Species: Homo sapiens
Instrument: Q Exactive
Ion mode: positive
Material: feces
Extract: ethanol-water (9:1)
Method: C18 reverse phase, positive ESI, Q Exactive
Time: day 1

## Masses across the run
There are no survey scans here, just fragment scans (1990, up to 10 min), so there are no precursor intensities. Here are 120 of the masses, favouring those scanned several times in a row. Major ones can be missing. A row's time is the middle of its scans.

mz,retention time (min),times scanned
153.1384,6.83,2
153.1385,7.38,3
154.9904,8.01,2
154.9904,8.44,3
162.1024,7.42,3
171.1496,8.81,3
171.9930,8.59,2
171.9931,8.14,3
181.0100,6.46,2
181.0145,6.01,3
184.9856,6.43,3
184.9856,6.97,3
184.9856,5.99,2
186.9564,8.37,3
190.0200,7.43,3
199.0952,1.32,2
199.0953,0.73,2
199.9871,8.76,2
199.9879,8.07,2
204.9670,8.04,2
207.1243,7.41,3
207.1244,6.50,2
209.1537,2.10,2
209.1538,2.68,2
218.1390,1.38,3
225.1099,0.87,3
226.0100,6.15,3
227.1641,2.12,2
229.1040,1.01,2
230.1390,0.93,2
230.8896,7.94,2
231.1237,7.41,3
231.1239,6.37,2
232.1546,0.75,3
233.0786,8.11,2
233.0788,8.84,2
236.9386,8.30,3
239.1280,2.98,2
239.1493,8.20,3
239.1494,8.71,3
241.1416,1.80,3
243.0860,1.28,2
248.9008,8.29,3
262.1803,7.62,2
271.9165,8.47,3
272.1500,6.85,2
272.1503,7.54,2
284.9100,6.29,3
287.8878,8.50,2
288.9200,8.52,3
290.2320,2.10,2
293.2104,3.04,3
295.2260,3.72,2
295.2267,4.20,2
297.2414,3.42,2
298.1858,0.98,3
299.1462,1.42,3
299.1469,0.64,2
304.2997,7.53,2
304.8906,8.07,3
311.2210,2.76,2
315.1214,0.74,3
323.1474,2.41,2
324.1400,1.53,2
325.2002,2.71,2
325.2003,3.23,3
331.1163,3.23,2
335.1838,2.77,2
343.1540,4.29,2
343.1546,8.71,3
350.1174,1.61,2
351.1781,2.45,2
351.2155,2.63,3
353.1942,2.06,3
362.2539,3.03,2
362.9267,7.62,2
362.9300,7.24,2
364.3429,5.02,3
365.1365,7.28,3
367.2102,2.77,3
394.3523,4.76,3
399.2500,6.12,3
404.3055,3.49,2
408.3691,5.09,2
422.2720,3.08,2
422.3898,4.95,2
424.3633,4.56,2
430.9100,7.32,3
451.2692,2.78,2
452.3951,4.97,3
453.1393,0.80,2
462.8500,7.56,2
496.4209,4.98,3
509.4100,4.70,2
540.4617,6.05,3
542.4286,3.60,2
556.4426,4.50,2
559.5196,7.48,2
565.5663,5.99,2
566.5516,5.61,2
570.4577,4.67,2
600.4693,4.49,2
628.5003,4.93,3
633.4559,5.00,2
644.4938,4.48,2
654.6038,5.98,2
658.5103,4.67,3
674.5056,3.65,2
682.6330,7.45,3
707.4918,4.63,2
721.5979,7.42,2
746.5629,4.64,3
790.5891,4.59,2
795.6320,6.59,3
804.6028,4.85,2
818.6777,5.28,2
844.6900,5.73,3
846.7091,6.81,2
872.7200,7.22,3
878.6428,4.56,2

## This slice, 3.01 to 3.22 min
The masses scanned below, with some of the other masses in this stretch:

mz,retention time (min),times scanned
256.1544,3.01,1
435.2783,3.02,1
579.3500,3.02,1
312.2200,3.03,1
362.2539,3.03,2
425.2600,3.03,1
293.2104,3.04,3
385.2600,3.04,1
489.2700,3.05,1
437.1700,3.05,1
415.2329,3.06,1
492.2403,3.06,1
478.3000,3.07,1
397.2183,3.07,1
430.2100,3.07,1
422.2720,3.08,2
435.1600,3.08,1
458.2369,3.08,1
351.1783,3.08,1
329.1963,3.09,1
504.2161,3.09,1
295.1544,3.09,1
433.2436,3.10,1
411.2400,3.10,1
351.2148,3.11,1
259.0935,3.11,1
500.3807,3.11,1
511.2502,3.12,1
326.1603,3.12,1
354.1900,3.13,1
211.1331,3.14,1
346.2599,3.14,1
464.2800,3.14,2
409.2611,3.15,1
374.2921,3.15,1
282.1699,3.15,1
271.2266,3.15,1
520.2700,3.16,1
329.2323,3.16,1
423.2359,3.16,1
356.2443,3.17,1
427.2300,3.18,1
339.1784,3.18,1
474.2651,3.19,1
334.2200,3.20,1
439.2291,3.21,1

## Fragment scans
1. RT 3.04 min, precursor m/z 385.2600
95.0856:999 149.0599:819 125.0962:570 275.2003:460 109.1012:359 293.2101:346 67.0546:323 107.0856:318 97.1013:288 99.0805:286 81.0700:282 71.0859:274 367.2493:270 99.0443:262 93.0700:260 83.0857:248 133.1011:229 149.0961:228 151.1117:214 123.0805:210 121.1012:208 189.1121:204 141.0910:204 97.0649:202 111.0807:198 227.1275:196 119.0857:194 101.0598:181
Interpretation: Tentative composition C21H37O6+.
Annotated peaks:
- 67.0546 C5H7+
- 71.0859 C5H11+
- 81.0700 C6H9+
- 83.0857 C6H11+
- 93.0700 C7H9+
- 95.0856 C7H11+
- 97.0649 C6H9O+
- 97.1013 C7H13+
- 99.0443 C5H7O2+
- 99.0805 C6H11O+
- 101.0598 C5H9O2+
- 107.0856 C8H11+
- 109.1012 C8H13+
- 111.0807 C7H11O+
- 119.0857 C9H11+
- 121.1012 C9H13+
- 123.0805 C8H11O+
- 125.0962 C8H13O+
- 133.1011 C10H13+
- 141.0910 C8H13O2+
- 149.0599 C9H9O2+
- 149.0961 C10H13O+
- 151.1117 C10H15O+
- 189.1121 C9H17O4+
- 227.1275 C12H19O4+
- 275.2003 C18H27O2+
- 293.2101 C18H29O3+ loss of C3H8O3
- 367.2493 C21H35O5+ loss of H2O

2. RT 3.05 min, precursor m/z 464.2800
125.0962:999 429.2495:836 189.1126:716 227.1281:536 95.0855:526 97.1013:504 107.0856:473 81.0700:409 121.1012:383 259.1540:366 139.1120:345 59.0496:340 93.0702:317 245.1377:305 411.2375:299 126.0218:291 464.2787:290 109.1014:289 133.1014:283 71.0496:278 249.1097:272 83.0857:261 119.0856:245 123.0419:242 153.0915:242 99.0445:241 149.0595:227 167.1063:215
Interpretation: By mass alone: 133.1014 C10H13+, 121.1012 C9H13+, 119.0856 C9H11+, 109.1014 C8H13+, 107.0856 C8H11+, 99.0445 C5H7O2+, 97.1013 C7H13+, 95.0855 C7H11+, 93.0702 C7H9+, 83.0857 C6H11+, 81.0700 C6H9+, 71.0496 C4H7O+, 59.0496 C3H7O+.

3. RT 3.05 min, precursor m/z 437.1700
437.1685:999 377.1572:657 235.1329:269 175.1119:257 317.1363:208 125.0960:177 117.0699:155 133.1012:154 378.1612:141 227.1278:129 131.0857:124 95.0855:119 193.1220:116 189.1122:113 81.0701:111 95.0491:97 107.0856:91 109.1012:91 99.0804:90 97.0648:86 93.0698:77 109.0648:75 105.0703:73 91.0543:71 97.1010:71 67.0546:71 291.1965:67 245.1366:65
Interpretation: By mass alone: 133.1012 C10H13+, 131.0857 C10H11+, 117.0699 C9H9+, 109.1012 C8H13+, 107.0856 C8H11+, 105.0703 C8H9+, 97.1010 C7H13+, 95.0855 C7H11+, 93.0698 C7H9+, 91.0543 C7H7+, 81.0701 C6H9+, 67.0546 C5H7+.

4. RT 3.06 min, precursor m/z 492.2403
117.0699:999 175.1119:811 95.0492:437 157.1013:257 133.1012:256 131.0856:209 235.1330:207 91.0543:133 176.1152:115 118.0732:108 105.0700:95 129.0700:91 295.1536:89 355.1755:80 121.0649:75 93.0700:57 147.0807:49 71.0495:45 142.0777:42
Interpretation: Likely formula C22H34O11 ([M+NH4]+, ion C22H38NO11+).
Annotated peaks:
- 71.0495 C4H7O+
- 91.0543 C7H7+
- 93.0700 C7H9+
- 95.0492 C6H7O+
- 105.0700 C8H9+
- 117.0699 C9H9+
- 121.0649 C8H9O+
- 129.0700 C10H9+
- 131.0856 C10H11+
- 133.1012 C10H13+
- 147.0807 C10H11O+
- 157.1013 C12H13+
- 175.1119 C12H15O+
- 235.1330 C14H19O3+
- 295.1536 C16H23O5+
- 355.1755 C18H27O7+

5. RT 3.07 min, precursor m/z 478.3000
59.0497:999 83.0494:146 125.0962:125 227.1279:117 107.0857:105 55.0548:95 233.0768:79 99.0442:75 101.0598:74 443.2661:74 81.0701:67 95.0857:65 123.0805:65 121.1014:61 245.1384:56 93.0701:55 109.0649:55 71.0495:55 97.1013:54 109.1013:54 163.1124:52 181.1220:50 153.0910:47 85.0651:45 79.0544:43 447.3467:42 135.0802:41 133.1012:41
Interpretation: Likely formula C23H40O9 ([M+NH4]+, ion C23H44NO9+).
Annotated peaks:
- 55.0548 C4H7+
- 59.0497 C3H7O+
- 71.0495 C4H7O+
- 79.0544 C6H7+
- 81.0701 C6H9+
- 83.0494 C5H7O+
- 85.0651 C5H9O+
- 93.0701 C7H9+
- 95.0857 C7H11+
- 97.1013 C7H13+
- 99.0442 C5H7O2+
- 101.0598 C5H9O2+
- 107.0857 C8H11+
- 109.0649 C7H9O+
- 109.1013 C8H13+
- 121.1014 C9H13+
- 123.0805 C8H11O+
- 125.0962 C8H13O+
- 133.1012 C10H13+
- 135.0802 C9H11O+
- 153.0910 C9H13O2+
- 163.1124 C11H15O+
- 181.1220 C11H17O2+
- 227.1279 C12H19O4+
- 245.1384 C12H21O5+
- 443.2661 C23H39O8+ loss of H2O + NH3

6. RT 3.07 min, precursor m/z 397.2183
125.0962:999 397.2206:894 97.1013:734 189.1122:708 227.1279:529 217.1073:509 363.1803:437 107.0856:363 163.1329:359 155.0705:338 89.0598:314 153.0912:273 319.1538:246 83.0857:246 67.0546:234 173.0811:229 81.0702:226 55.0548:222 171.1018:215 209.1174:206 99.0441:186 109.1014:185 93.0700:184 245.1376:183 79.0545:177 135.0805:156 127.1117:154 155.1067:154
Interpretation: By mass alone: 163.1329 C8H19O3+, 109.1014 C8H13+, 107.0856 C8H11+, 97.1013 C7H13+, 93.0700 C7H9+, 89.0598 C4H9O2+, 83.0857 C6H11+, 81.0702 C6H9+, 79.0545 C6H7+, 67.0546 C5H7+, 55.0548 C4H7+. Commonly read as 89.0598 (polyethylene glycol unit), though other structures fit. Formula candidates: C19H34NaO7+ 0.09.

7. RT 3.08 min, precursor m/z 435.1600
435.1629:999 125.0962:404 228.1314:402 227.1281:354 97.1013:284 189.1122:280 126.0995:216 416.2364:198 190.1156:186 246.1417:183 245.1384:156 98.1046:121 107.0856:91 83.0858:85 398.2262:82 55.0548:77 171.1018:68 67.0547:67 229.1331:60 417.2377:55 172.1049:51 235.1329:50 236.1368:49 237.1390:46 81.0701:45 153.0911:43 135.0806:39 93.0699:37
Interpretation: By mass alone: 107.0856 C8H11+, 97.1013 C7H13+, 93.0699 C7H9+, 83.0858 C6H11+, 81.0701 C6H9+, 67.0547 C5H7+, 55.0548 C4H7+.

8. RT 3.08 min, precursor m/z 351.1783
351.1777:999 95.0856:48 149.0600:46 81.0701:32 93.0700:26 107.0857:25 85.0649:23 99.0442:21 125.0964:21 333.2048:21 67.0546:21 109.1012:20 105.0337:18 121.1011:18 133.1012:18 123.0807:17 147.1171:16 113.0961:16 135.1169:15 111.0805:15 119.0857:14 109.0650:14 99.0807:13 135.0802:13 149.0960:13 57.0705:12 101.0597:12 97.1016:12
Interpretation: Likely formula C17H28O6 ([M+Na]+, ion C17H28NaO6+). Another ion of the same compound would help confirm this.
Annotated peaks:
- 57.0705 C4H9+
- 67.0546 C5H7+
- 81.0701 C6H9+
- 85.0649 C5H9O+
- 93.0700 C7H9+
- 95.0856 C7H11+
- 97.1016 C7H13+
- 99.0442 C5H7O2+
- 99.0807 C6H11O+
- 101.0597 C5H9O2+
- 105.0337 C7H5O+
- 107.0857 C8H11+
- 109.0650 C7H9O+
- 109.1012 C8H13+
- 111.0805 C7H11O+
- 113.0961 C7H13O+
- 119.0857 C9H11+
- 121.1011 C9H13+
- 123.0807 C8H11O+
- 125.0964 C8H13O+
- 133.1012 C10H13+
- 135.0802 C9H11O+
- 135.1169 C10H15+
- 147.1171 C11H15+
- 149.0600 C9H9O2+
- 149.0960 C10H13O+
- 351.1777 C17H28NaO6+ (precursor)

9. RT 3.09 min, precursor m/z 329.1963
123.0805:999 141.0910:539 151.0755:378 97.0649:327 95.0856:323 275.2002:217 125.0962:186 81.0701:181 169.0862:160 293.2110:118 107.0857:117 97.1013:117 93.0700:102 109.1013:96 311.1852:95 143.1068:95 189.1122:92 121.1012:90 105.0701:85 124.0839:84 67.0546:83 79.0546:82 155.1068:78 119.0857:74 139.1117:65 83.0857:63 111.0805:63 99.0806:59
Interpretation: Appears at about the same time as scan 8, and the two masses fit one molecule, C17H28O6, as [M+Na]+ there and [M+H]+ here. So this ion is probably C17H29O6+.
Annotated peaks:
- 67.0546 C5H7+
- 79.0546 C6H7+
- 81.0701 C6H9+
- 83.0857 C6H11+
- 93.0700 C7H9+
- 95.0856 C7H11+
- 97.0649 C6H9O+
- 97.1013 C7H13+
- 99.0806 C6H11O+
- 105.0701 C8H9+
- 107.0857 C8H11+
- 109.1013 C8H13+
- 111.0805 C7H11O+
- 119.0857 C9H11+
- 121.1012 C9H13+
- 123.0805 C8H11O+
- 125.0962 C8H13O+
- 139.1117 C9H15O+
- 141.0910 C8H13O2+
- 143.1068 C8H15O2+
- 151.0755 C9H11O2+
- 155.1068 C9H15O2+
- 169.0862 C9H13O3+
- 189.1122 C9H17O4+
- 311.1852 C17H27O5+ loss of H2O

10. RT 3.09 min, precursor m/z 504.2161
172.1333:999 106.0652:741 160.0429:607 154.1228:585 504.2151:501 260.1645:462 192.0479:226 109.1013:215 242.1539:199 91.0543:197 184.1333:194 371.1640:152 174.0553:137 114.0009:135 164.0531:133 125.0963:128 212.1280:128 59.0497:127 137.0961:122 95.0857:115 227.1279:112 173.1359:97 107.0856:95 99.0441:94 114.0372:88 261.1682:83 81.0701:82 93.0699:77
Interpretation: By mass alone: 109.1013 C8H13+, 107.0856 C8H11+, 106.0652 C7H8N+, 95.0857 C7H11+, 93.0699 C7H9+, 91.0543 C7H7+, 81.0701 C6H9+, 59.0497 C3H7O+. Commonly read as 91.0543 (benzyl or tropylium), though other structures fit.

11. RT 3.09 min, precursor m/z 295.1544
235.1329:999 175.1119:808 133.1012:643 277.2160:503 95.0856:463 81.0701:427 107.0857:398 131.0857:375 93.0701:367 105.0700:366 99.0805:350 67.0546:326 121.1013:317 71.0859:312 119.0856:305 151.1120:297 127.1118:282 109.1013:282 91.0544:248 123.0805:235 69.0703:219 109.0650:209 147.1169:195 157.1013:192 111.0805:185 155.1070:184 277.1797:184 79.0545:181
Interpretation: Likely formula C16H22O5 ([M+H]+, ion C16H23O5+). This scan alone may not settle the call.
Annotated peaks:
- 67.0546 C5H7+
- 69.0703 C5H9+
- 71.0859 C5H11+
- 79.0545 C6H7+
- 81.0701 C6H9+
- 91.0544 C7H7+
- 93.0701 C7H9+
- 95.0856 C7H11+
- 99.0805 C6H11O+
- 105.0700 C8H9+
- 107.0857 C8H11+
- 109.0650 C7H9O+
- 109.1013 C8H13+
- 111.0805 C7H11O+
- 119.0856 C9H11+
- 121.1013 C9H13+
- 123.0805 C8H11O+
- 127.1118 C8H15O+
- 131.0857 C10H11+
- 133.1012 C10H13+
- 147.1169 C11H15+
- 151.1120 C10H15O+
- 155.1070 C9H15O2+
- 157.1013 C12H13+
- 175.1119 C12H15O+
- 235.1329 C14H19O3+ loss of C2H4O2

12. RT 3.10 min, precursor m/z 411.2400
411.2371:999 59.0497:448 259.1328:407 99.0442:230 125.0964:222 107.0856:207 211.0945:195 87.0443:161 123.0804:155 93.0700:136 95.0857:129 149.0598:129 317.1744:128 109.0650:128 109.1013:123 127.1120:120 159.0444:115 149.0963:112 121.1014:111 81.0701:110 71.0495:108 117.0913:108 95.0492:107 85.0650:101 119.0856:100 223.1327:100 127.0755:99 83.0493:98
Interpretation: Tentative composition C22H35O7+.
Annotated peaks:
- 59.0497 C3H7O+
- 71.0495 C4H7O+
- 81.0701 C6H9+
- 83.0493 C5H7O+
- 85.0650 C5H9O+
- 87.0443 C4H7O2+
- 93.0700 C7H9+
- 95.0492 C6H7O+
- 95.0857 C7H11+
- 99.0442 C5H7O2+
- 107.0856 C8H11+
- 109.0650 C7H9O+
- 109.1013 C8H13+
- 117.0913 C6H13O2+
- 119.0856 C9H11+
- 121.1014 C9H13+
- 123.0804 C8H11O+
- 125.0964 C8H13O+
- 127.0755 C7H11O2+
- 127.1120 C8H15O+
- 149.0598 C9H9O2+
- 149.0963 C10H13O+
- 159.0444 C10H7O2+
- 223.1327 C13H19O3+
- 317.1744 C19H25O4+
- 411.2371 C22H35O7+ (precursor)

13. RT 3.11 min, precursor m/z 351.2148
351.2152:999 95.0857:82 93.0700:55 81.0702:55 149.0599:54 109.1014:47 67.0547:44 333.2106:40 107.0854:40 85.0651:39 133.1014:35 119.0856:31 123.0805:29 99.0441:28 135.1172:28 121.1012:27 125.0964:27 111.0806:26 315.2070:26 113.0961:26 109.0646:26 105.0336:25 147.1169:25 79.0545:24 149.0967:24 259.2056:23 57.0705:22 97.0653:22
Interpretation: Tentative composition C18H32NaO5+.
Annotated peaks:
- 57.0705 C4H9+
- 67.0547 C5H7+
- 79.0545 C6H7+
- 81.0702 C6H9+
- 85.0651 C5H9O+
- 93.0700 C7H9+
- 95.0857 C7H11+
- 97.0653 C6H9O+
- 99.0441 C5H7O2+
- 105.0336 C7H5O+
- 107.0854 C8H11+
- 109.0646 C7H9O+
- 109.1014 C8H13+
- 111.0806 C7H11O+
- 113.0961 C7H13O+
- 119.0856 C9H11+
- 121.1012 C9H13+
- 123.0805 C8H11O+
- 125.0964 C8H13O+
- 133.1014 C10H13+
- 135.1172 C10H15+
- 147.1169 C11H15+
- 149.0599 C9H9O2+
- 149.0967 C10H13O+
- 259.2056 C18H27O+
- 351.2152 C18H32NaO5+ (precursor)

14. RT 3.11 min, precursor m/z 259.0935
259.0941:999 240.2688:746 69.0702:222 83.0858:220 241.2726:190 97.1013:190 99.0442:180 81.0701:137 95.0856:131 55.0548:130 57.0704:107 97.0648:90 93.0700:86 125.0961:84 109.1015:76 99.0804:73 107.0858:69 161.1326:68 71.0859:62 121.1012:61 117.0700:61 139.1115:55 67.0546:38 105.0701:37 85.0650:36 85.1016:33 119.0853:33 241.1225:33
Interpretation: Likely formula C13H16O4 ([M+Na]+, ion C13H16NaO4+).
Annotated peaks:
- 55.0548 C4H7+
- 57.0704 C4H9+
- 67.0546 C5H7+
- 69.0702 C5H9+
- 71.0859 C5H11+
- 81.0701 C6H9+
- 83.0858 C6H11+
- 85.0650 C5H9O+
- 85.1016 C6H13+
- 93.0700 C7H9+
- 95.0856 C7H11+
- 97.0648 C6H9O+
- 97.1013 C7H13+
- 99.0442 C5H7O2+
- 99.0804 C6H11O+
- 105.0701 C8H9+
- 107.0858 C8H11+
- 109.1015 C8H13+
- 117.0700 C9H9+
- 119.0853 C9H11+
- 121.1012 C9H13+
- 125.0961 C8H13O+
- 139.1115 C9H15O+
- 259.0941 C13H16NaO4+ (precursor)

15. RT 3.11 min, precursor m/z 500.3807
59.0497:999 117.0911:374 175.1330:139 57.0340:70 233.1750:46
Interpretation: Likely PPG (8), CC(O)COC(C)COC(C)COC(C)COC(C)COC(C)COC(C)COC(C)CO (C24H50O9, [M+NH4]+). Class: Organooxygen compounds.
Annotated peaks:
- 57.0340 C3H5O+
- 59.0497 C3H7O+
- 117.0911 C6H13O2+
- 175.1330 C9H19O3+
- 233.1750 C12H25O4+
Structure candidates for C24H50O9 [M+NH4]+, most likely first:
- PPG (8), CC(O)COC(C)COC(C)COC(C)COC(C)COC(C)COC(C)COC(C)CO, p=72%
- CC(O)COC(C)COC(C)COC(C)COCC(C)OCC(C)OCC(C)OCC(C)O, p=6%
- something else, p=22%

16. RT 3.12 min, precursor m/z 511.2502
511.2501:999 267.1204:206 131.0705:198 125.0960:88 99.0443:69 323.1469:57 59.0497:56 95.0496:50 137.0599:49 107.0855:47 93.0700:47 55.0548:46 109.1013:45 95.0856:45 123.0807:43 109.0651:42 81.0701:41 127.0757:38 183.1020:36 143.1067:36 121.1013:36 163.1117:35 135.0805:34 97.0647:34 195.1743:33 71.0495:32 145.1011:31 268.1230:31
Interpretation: Tentative composition C24H40NaO10+. Another ion of the same compound would help confirm this.
Annotated peaks:
- 55.0548 C4H7+
- 59.0497 C3H7O+
- 71.0495 C4H7O+
- 81.0701 C6H9+
- 93.0700 C7H9+
- 95.0496 C6H7O+
- 95.0856 C7H11+
- 97.0647 C6H9O+
- 99.0443 C5H7O2+
- 107.0855 C8H11+
- 109.0651 C7H9O+
- 109.1013 C8H13+
- 121.1013 C9H13+
- 123.0807 C8H11O+
- 125.0960 C8H13O+
- 127.0757 C7H11O2+
- 131.0705 C6H11O3+
- 135.0805 C9H11O+
- 137.0599 C8H9O2+
- 143.1067 C8H15O2+
- 145.1011 C11H13+
- 163.1117 C11H15O+
- 183.1020 C10H15O3+
- 195.1743 C13H23O+
- 267.1204 C12H20NaO5+
- 323.1469 C15H24NaO6+
- 511.2501 C24H40NaO10+ (precursor)

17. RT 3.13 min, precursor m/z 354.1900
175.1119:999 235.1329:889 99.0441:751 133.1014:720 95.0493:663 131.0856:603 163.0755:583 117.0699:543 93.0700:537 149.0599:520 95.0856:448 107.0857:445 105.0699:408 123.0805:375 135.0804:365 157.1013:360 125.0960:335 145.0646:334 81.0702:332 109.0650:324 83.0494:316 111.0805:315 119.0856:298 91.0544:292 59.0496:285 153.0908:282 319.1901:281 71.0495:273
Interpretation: The ion is C18H28NO6+. This scan alone may not settle the call.
Annotated peaks:
- 59.0496 C3H7O+
- 71.0495 C4H7O+
- 81.0702 C6H9+
- 83.0494 C5H7O+
- 91.0544 C7H7+
- 93.0700 C7H9+
- 95.0493 C6H7O+
- 95.0856 C7H11+
- 99.0441 C5H7O2+
- 105.0699 C8H9+
- 107.0857 C8H11+
- 109.0650 C7H9O+
- 111.0805 C7H11O+
- 117.0699 C9H9+
- 119.0856 C9H11+
- 123.0805 C8H11O+
- 125.0960 C8H13O+
- 131.0856 C10H11+
- 133.1014 C10H13+
- 135.0804 C9H11O+
- 145.0646 C10H9O+
- 149.0599 C9H9O2+
- 153.0908 C9H13O2+
- 157.1013 C12H13+
- 163.0755 C10H11O2+
- 175.1119 C12H15O+
- 235.1329 C14H19O3+

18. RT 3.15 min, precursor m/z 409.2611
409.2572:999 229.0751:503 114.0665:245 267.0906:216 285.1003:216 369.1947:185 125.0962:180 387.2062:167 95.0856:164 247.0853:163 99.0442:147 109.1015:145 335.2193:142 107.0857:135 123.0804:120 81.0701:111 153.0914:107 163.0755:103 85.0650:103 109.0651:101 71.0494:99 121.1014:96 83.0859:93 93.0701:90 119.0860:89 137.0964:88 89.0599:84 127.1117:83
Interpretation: By mass alone: 137.0964 C9H13O+, 121.1014 C9H13+, 119.0860 C9H11+, 109.1015 C8H13+, 109.0651 C7H9O+, 107.0857 C8H11+, 95.0856 C7H11+, 93.0701 C7H9+, 89.0599 C4H9O2+, 83.0859 C6H11+, 81.0701 C6H9+, 71.0494 C4H7O+. Commonly read as 89.0599 (polyethylene glycol unit), though other structures fit.

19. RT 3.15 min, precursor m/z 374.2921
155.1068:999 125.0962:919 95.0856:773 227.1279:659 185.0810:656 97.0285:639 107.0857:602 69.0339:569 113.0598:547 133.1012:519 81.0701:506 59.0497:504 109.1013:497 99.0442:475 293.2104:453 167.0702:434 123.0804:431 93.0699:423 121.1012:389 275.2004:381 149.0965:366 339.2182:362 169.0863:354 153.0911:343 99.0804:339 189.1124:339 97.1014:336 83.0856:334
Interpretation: Tentative composition C20H40NO5+.
Annotated peaks:
- 59.0497 C3H7O+
- 69.0339 C4H5O+
- 81.0701 C6H9+
- 83.0856 C6H11+
- 93.0699 C7H9+
- 95.0856 C7H11+
- 97.0285 C5H5O2+
- 97.1014 C7H13+
- 99.0442 C5H7O2+
- 99.0804 C6H11O+
- 107.0857 C8H11+
- 109.1013 C8H13+
- 113.0598 C6H9O2+
- 121.1012 C9H13+
- 123.0804 C8H11O+
- 125.0962 C8H13O+
- 133.1012 C10H13+
- 149.0965 C10H13O+
- 153.0911 C9H13O2+
- 155.1068 C9H15O2+
- 167.0702 C9H11O3+
- 169.0863 C9H13O3+
- 185.0810 C9H13O4+
- 189.1124 C9H17O4+
- 275.2004 C18H27O2+
- 293.2104 C18H29O3+

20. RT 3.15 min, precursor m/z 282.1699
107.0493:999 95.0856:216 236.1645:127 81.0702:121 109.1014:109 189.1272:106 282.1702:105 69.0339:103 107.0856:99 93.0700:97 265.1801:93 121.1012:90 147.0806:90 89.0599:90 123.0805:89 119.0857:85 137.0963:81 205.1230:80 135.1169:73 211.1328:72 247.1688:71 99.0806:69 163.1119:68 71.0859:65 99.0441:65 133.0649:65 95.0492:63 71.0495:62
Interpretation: Likely formula C15H20O4 ([M+NH4]+, ion C15H24NO4+).
Annotated peaks:
- 69.0339 C4H5O+
- 71.0495 C4H7O+
- 71.0859 C5H11+
- 81.0702 C6H9+
- 93.0700 C7H9+
- 95.0492 C6H7O+
- 95.0856 C7H11+
- 99.0441 C5H7O2+
- 99.0806 C6H11O+
- 107.0493 C7H7O+
- 107.0856 C8H11+
- 109.1014 C8H13+
- 119.0857 C9H11+
- 121.1012 C9H13+
- 123.0805 C8H11O+
- 133.0649 C9H9O+
- 135.1169 C10H15+
- 137.0963 C9H13O+
- 147.0806 C10H11O+
- 163.1119 C11H15O+
- 189.1272 C13H17O+ loss of C2H7NO3
- 205.1230 C13H17O2+ loss of C2H7NO2
- 211.1328 C12H19O3+ loss of C3H5NO
- 236.1645 C14H22NO2+ loss of CH2O2
- 282.1702 C15H24NO4+ (precursor)

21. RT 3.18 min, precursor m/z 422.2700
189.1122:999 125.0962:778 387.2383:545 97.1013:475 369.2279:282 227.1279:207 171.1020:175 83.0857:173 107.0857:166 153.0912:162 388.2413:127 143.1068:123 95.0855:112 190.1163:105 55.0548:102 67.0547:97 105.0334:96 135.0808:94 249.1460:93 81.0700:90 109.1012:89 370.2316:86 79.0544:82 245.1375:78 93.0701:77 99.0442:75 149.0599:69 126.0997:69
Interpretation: By mass alone: 135.0808 C9H11O+, 109.1012 C8H13+, 107.0857 C8H11+, 97.1013 C7H13+, 95.0855 C7H11+, 93.0701 C7H9+, 83.0857 C6H11+, 81.0700 C6H9+, 79.0544 C6H7+, 67.0547 C5H7+, 55.0548 C4H7+.

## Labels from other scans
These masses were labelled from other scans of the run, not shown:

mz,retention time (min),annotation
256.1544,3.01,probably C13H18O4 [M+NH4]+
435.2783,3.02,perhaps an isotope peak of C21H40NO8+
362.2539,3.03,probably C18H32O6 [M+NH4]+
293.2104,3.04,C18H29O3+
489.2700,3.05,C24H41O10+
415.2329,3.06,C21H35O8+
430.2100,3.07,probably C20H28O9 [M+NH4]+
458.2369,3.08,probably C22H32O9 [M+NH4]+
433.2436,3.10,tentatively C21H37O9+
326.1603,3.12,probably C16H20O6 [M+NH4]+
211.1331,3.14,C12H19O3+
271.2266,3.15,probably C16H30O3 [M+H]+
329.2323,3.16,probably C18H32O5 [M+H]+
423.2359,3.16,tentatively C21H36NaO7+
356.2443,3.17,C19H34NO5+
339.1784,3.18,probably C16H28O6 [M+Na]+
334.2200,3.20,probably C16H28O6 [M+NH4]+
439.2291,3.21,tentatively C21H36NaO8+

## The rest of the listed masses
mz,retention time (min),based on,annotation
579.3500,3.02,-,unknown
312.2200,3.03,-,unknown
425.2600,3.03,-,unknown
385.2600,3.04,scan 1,tentatively C21H37O6+
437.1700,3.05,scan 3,unknown
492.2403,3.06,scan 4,probably C22H34O11 [M+NH4]+
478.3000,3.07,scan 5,probably C23H40O9 [M+NH4]+
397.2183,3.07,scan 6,unknown
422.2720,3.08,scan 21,unknown
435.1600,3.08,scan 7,unknown
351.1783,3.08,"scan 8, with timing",probably [M+Na]+ of the molecule that gives 329.1963 (C17H28O6)
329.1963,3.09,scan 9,probably C17H28O6 [M+H]+
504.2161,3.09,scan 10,unknown
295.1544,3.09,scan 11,probably C16H22O5 [M+H]+
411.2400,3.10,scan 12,tentatively C22H35O7+
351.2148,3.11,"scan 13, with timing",probably [M+Na]+ of the molecule that gives 329.2323 (C18H32O5)
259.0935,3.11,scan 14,probably C13H16O4 [M+Na]+
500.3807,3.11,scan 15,"likely PPG (8), C24H50O9 [M+NH4]+, usually a lab contaminant"
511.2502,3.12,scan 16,tentatively C24H40NaO10+
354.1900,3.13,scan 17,probably C18H28NO6+
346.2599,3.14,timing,probably [M+NH4]+ of the molecule that gives 329.2323 (C18H32O5)
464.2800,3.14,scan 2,unknown
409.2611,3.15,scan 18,unknown
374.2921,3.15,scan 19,tentatively C20H40NO5+
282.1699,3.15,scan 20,probably C15H20O4 [M+NH4]+
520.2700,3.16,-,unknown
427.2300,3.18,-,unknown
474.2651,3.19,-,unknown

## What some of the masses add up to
- At 3.09 min, 2 masses probably come from one molecule, C17H28O6: 329.1963 [M+H]+ and 351.1783 [M+Na]+.
- At 3.16 min, 3 masses probably come from one molecule, C18H32O5: 329.2323 [M+H]+, 351.2148 [M+Na]+ and 346.2599 [M+NH4]+.